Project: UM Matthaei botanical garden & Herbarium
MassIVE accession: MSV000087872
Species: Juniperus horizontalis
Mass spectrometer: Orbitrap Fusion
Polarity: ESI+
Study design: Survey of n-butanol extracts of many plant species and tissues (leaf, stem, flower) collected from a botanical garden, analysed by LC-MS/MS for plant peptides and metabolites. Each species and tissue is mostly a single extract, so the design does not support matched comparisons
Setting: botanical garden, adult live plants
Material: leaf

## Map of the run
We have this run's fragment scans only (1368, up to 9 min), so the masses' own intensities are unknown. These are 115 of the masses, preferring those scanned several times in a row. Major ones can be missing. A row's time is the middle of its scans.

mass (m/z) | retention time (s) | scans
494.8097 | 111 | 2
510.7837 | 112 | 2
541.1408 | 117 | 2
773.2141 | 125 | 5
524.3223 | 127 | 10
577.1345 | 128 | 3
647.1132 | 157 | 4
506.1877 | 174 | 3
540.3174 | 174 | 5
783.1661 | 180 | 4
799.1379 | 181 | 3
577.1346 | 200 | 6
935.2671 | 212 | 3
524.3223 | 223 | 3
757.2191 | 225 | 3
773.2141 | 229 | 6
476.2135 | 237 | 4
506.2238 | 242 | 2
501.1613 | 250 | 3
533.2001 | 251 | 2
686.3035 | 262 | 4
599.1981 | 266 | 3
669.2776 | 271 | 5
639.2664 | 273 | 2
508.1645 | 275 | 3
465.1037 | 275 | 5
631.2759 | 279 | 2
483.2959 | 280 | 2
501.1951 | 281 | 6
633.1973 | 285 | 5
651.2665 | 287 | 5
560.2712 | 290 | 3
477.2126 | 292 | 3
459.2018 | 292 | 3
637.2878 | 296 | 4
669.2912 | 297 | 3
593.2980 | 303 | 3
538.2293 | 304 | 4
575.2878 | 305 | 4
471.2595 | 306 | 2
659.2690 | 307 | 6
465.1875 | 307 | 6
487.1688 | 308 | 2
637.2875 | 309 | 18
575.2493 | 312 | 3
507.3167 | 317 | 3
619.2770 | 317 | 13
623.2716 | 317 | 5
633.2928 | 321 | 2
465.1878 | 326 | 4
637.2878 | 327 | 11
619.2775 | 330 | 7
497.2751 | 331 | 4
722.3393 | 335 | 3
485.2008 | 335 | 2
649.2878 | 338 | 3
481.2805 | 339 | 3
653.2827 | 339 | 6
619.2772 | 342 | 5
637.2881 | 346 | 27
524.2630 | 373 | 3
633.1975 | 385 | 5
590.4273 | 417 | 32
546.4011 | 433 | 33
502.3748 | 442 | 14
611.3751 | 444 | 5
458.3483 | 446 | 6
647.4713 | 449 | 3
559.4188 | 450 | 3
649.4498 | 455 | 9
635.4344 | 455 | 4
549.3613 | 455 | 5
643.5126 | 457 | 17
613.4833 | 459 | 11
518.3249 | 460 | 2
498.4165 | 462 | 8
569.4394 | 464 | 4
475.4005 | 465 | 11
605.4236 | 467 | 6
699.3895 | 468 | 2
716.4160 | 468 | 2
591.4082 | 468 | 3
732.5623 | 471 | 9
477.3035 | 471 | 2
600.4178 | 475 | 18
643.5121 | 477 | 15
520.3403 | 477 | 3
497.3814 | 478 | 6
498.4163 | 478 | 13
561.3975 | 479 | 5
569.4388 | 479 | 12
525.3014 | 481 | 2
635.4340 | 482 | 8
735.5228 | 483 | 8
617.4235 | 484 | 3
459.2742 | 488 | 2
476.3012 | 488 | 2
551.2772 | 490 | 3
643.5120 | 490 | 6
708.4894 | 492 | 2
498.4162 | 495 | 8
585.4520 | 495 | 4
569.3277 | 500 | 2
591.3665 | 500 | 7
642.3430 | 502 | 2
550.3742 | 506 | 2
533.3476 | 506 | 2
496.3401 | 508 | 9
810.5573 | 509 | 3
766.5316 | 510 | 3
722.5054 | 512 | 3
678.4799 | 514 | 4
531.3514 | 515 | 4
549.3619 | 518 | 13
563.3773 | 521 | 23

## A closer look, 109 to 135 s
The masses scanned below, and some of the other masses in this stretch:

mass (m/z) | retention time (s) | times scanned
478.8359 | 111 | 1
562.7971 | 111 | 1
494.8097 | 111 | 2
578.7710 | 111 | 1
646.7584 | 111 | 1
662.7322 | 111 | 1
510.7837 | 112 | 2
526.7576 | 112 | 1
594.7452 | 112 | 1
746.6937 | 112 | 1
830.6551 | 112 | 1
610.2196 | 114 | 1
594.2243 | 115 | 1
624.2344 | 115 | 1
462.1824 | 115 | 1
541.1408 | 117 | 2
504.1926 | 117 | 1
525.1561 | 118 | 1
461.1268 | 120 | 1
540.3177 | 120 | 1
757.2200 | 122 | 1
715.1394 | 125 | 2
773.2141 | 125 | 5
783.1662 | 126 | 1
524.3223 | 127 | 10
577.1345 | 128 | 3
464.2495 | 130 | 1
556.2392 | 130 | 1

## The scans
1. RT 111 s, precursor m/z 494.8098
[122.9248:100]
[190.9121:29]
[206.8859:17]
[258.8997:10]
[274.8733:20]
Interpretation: Likely inorganic or metal-containing ion.

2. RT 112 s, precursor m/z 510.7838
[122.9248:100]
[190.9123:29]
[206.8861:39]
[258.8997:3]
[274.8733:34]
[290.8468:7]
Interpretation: Likely inorganic or metal-containing ion.

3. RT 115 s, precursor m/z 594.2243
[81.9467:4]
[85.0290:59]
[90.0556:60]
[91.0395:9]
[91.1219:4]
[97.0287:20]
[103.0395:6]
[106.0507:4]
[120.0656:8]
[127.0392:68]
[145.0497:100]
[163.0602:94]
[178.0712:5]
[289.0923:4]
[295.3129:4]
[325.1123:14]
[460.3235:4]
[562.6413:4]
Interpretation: Composition C21H40NO18+; not identified further. Class: Organooxygen compounds.
Peaks: 85.0290: C4H5O2+; 91.0395: C3H7O3+; 97.0287: C5H5O2+; 103.0395: C4H7O3+; 127.0392: C6H7O3+; 145.0497: C6H9O4+; 163.0602: C6H11O5+; 178.0712: C6H12NO5+; 325.1123: C12H21O10+

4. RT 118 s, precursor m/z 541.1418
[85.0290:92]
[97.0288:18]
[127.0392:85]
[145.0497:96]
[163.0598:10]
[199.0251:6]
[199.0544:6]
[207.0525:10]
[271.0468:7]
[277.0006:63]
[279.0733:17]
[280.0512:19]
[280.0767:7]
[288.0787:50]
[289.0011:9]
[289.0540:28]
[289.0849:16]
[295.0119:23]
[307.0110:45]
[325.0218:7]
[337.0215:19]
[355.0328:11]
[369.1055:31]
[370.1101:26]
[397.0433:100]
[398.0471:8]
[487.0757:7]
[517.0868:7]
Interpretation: Low-mass fragments fit 127.0392 C6H7O3+, 97.0288 C5H5O2+, 85.0290 C4H5O2+.

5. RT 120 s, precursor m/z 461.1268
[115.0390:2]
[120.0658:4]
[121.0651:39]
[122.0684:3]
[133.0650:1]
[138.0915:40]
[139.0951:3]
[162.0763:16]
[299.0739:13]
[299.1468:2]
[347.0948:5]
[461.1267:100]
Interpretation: Precursor loses C6H10O5 to 299.0739. Low-mass fragments fit 121.0651 C8H9O+, 120.0658 C4H10NO3+.

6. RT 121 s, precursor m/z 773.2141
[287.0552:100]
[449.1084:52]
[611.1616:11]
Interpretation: Composition C33H41O21+; not identified further. Class: Flavonoids.
Peaks: 287.0552: C15H11O6+; 449.1084: C21H21O11+; 611.1616: C27H31O16+ (C6H10O5 lost)

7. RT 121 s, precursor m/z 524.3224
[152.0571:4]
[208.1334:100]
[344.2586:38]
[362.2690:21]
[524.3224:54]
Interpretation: C28H46NO8+; most likely C28H45NO8 as [M+H]+. No structure assigned.
Peaks: 208.1334: C12H18NO2+; 344.2586: C22H34NO2+ (C6H12O6 lost); 362.2690: C22H36NO3+ (C6H10O5 lost); 524.3224: C28H46NO8+ precursor

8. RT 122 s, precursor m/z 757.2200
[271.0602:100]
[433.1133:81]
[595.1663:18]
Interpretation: Composition C33H41O20+; not identified further.
Peaks: 271.0602: C15H11O5+; 433.1133: C21H21O10+; 595.1663: C27H31O15+ (C6H10O5 lost)

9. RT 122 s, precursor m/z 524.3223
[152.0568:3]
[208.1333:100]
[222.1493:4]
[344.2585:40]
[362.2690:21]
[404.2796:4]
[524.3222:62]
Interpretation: Tentative composition C28H46NO8+.
Peaks: 208.1333: C12H18NO2+; 344.2585: C22H34NO2+ (C6H12O6 lost); 362.2690: C22H36NO3+ (C6H10O5 lost); 524.3222: C28H46NO8+ precursor

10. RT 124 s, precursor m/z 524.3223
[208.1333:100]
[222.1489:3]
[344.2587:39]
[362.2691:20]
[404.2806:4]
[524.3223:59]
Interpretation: Tentative composition C28H46NO8+.
Peaks: 208.1333: C12H18NO2+; 344.2587: C22H34NO2+ (C6H12O6 lost); 362.2691: C22H36NO3+ (C6H10O5 lost); 524.3223: C28H46NO8+ precursor

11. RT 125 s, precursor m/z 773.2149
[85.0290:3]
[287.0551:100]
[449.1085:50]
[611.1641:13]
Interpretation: Composition C33H41O21+; not identified further.
Peaks: 287.0551: C15H11O6+; 449.1085: C21H21O11+; 611.1641: C27H31O16+ (C6H10O5 lost)

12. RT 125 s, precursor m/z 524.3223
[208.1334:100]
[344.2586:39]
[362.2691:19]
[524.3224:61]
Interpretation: Tentative composition C28H46NO8+.
Peaks: 208.1334: C12H18NO2+; 344.2586: C22H34NO2+ (C6H12O6 lost); 362.2691: C22H36NO3+ (C6H10O5 lost); 524.3224: C28H46NO8+ precursor

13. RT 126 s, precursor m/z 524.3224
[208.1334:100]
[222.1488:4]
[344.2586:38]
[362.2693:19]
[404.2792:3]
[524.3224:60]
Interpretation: Tentative composition C28H46NO8+.
Peaks: 208.1334: C12H18NO2+; 344.2586: C22H34NO2+ (C6H12O6 lost); 362.2693: C22H36NO3+ (C6H10O5 lost); 524.3224: C28H46NO8+ precursor

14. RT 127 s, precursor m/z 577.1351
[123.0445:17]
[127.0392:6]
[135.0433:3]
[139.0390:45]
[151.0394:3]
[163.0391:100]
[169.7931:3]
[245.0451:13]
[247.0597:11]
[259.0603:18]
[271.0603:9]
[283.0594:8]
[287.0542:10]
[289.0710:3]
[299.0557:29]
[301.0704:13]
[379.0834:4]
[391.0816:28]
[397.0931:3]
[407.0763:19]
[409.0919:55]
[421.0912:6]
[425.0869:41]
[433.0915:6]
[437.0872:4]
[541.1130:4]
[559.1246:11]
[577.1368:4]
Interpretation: C30H25O12+; most likely C30H24O12 as [M+H]+. No structure assigned. Class: Flavonoids.
Peaks: 123.0445: C7H7O2+; 127.0392: C6H7O3+; 139.0390: C7H7O3+; 163.0391: C9H7O3+; 245.0451: C13H9O5+; 247.0597: C13H11O5+; 259.0603: C14H11O5+; 271.0603: C15H11O5+; 283.0594: C16H11O5+; 287.0542: C15H11O6+; 299.0557: C16H11O6+; 301.0704: C16H13O6+; 391.0816: C22H15O7+ (C8H10O5 lost); 407.0763: C22H15O8+ (C8H10O4 lost); 409.0919: C22H17O8+ (C8H8O4 lost); 421.0912: C23H17O8+ (C7H8O4 lost); 425.0869: C22H17O9+ (C8H8O3 lost); 433.0915: C24H17O8+ (C6H8O4 lost); 437.0872: C23H17O9+ (C7H8O3 lost); 559.1246: C30H23O11+ (H2O lost); 577.1368: C30H25O12+ precursor

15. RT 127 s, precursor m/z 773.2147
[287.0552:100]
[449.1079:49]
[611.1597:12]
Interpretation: Composition C33H41O21+; not identified further. Class: Flavonoids.
Peaks: 287.0552: C15H11O6+; 449.1079: C21H21O11+; 611.1597: C27H31O16+ (C6H10O5 lost)

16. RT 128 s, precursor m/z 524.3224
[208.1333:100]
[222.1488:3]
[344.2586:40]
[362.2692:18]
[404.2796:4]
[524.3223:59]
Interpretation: Tentative composition C28H46NO8+.
Peaks: 208.1333: C12H18NO2+; 344.2586: C22H34NO2+ (C6H12O6 lost); 362.2692: C22H36NO3+ (C6H10O5 lost); 524.3223: C28H46NO8+ precursor

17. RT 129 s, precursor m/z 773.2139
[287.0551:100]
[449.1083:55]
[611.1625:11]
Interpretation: Composition C33H41O21+; not identified further.
Peaks: 287.0551: C15H11O6+; 449.1083: C21H21O11+; 611.1625: C27H31O16+ (C6H10O5 lost)

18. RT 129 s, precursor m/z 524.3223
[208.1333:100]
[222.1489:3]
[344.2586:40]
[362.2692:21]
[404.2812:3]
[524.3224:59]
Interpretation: Tentative composition C28H46NO8+.
Peaks: 208.1333: C12H18NO2+; 344.2586: C22H34NO2+ (C6H12O6 lost); 362.2692: C22H36NO3+ (C6H10O5 lost); 524.3224: C28H46NO8+ precursor

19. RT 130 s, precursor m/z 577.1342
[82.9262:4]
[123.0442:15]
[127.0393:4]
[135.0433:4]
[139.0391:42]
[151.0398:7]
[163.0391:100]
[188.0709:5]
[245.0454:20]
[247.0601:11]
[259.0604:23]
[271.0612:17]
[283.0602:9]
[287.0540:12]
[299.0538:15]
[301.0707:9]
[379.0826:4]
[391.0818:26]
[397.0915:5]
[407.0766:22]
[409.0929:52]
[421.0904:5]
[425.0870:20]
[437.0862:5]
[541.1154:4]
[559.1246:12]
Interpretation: C30H25O12+; most likely C30H24O12 as [M+H]+. No structure assigned. Class: Flavonoids.
Peaks: 123.0442: C7H7O2+; 127.0393: C6H7O3+; 139.0391: C7H7O3+; 151.0398: C8H7O3+; 163.0391: C9H7O3+; 245.0454: C13H9O5+; 247.0601: C13H11O5+; 259.0604: C14H11O5+; 271.0612: C15H11O5+; 283.0602: C16H11O5+; 301.0707: C16H13O6+; 379.0826: C21H15O7+ (C9H10O5 lost); 391.0818: C22H15O7+ (C8H10O5 lost); 397.0915: C21H17O8+ (C9H8O4 lost); 407.0766: C22H15O8+ (C8H10O4 lost); 409.0929: C22H17O8+ (C8H8O4 lost); 421.0904: C23H17O8+ (C7H8O4 lost); 425.0870: C22H17O9+ (C8H8O3 lost); 437.0862: C23H17O9+ (C7H8O3 lost); 541.1154: C30H21O10+ (2 H2O lost); 559.1246: C30H23O11+ (H2O lost)

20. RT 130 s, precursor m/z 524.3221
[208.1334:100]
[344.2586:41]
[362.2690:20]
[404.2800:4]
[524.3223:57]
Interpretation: Tentative composition C28H46NO8+.
Peaks: 208.1334: C12H18NO2+; 344.2586: C22H34NO2+ (C6H12O6 lost); 362.2690: C22H36NO3+ (C6H10O5 lost); 404.2800: C24H38NO4+ (C4H8O4 lost); 524.3223: C28H46NO8+ precursor

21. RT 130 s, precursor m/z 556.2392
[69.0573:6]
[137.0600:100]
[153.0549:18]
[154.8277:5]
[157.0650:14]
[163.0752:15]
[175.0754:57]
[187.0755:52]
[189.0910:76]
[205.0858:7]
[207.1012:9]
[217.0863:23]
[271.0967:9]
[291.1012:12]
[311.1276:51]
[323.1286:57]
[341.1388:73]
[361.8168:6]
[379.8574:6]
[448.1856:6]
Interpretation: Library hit: COc1cc(C(O)C2COC(c3ccc(OC4OC(CO)C(O)C(O)C4O)c(OC)c3)C2CO)ccc1O; C26H34O12; [M+NH4]+. Isomers are not excluded.
Peaks: 137.0600: C8H9O2+; 153.0549: C8H9O3+; 157.0650: C11H9O+; 163.0752: C10H11O2+; 175.0754: C11H11O2+; 187.0755: C12H11O2+; 189.0910: C12H13O2+; 205.0858: C12H13O3+; 207.1012: C12H15O3+; 217.0863: C13H13O3+; 271.0967: C16H15O4+; 291.1012: C19H15O3+

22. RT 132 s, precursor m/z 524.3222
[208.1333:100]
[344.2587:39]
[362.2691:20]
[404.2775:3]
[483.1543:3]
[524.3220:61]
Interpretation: Tentative composition C28H46NO8+.
Peaks: 208.1333: C12H18NO2+; 344.2587: C22H34NO2+ (C6H12O6 lost); 362.2691: C22H36NO3+ (C6H10O5 lost); 524.3220: C28H46NO8+ precursor

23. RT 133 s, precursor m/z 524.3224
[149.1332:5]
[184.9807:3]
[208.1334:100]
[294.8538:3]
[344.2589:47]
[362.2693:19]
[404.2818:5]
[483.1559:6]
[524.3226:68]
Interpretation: C28H46NO8+; most likely C28H45NO8 as [M+H]+. No structure assigned.
Peaks: 149.1332: C11H17+; 208.1334: C12H18NO2+; 344.2589: C22H34NO2+ (C6H12O6 lost); 362.2693: C22H36NO3+ (C6H10O5 lost); 404.2818: C24H38NO4+ (C4H8O4 lost); 524.3226: C28H46NO8+ precursor

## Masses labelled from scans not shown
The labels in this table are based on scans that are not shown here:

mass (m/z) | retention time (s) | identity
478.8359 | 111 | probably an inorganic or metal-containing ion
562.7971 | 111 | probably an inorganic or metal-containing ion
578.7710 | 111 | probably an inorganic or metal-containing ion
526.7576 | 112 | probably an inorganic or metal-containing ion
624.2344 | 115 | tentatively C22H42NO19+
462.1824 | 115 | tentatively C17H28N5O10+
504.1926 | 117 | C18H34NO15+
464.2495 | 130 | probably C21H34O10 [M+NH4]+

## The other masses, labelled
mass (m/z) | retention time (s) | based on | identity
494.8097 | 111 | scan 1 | probably an inorganic or metal-containing ion
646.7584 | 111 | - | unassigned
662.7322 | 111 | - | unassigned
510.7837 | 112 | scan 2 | probably an inorganic or metal-containing ion
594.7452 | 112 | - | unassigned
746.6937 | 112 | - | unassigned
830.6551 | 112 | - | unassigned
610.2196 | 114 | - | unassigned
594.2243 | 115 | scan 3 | C21H40NO18+
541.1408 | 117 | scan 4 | unassigned
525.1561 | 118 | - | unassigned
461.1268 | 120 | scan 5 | unassigned
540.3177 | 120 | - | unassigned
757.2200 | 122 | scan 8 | C33H41O20+
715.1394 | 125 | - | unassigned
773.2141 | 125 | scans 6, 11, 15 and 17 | C33H41O21+
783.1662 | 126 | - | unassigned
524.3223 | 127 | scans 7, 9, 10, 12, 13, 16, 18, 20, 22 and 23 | probably C28H45NO8 [M+H]+
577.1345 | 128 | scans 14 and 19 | probably C30H24O12 [M+H]+
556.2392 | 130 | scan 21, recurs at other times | putatively COc1cc(C(O)C2COC(c3ccc(OC4OC(CO)C(O)C(O)C4O)c(OC)c3)C2CO)ccc1O or an isomer, C26H34O12 [M+NH4]+ (perhaps background, or a peak's tail)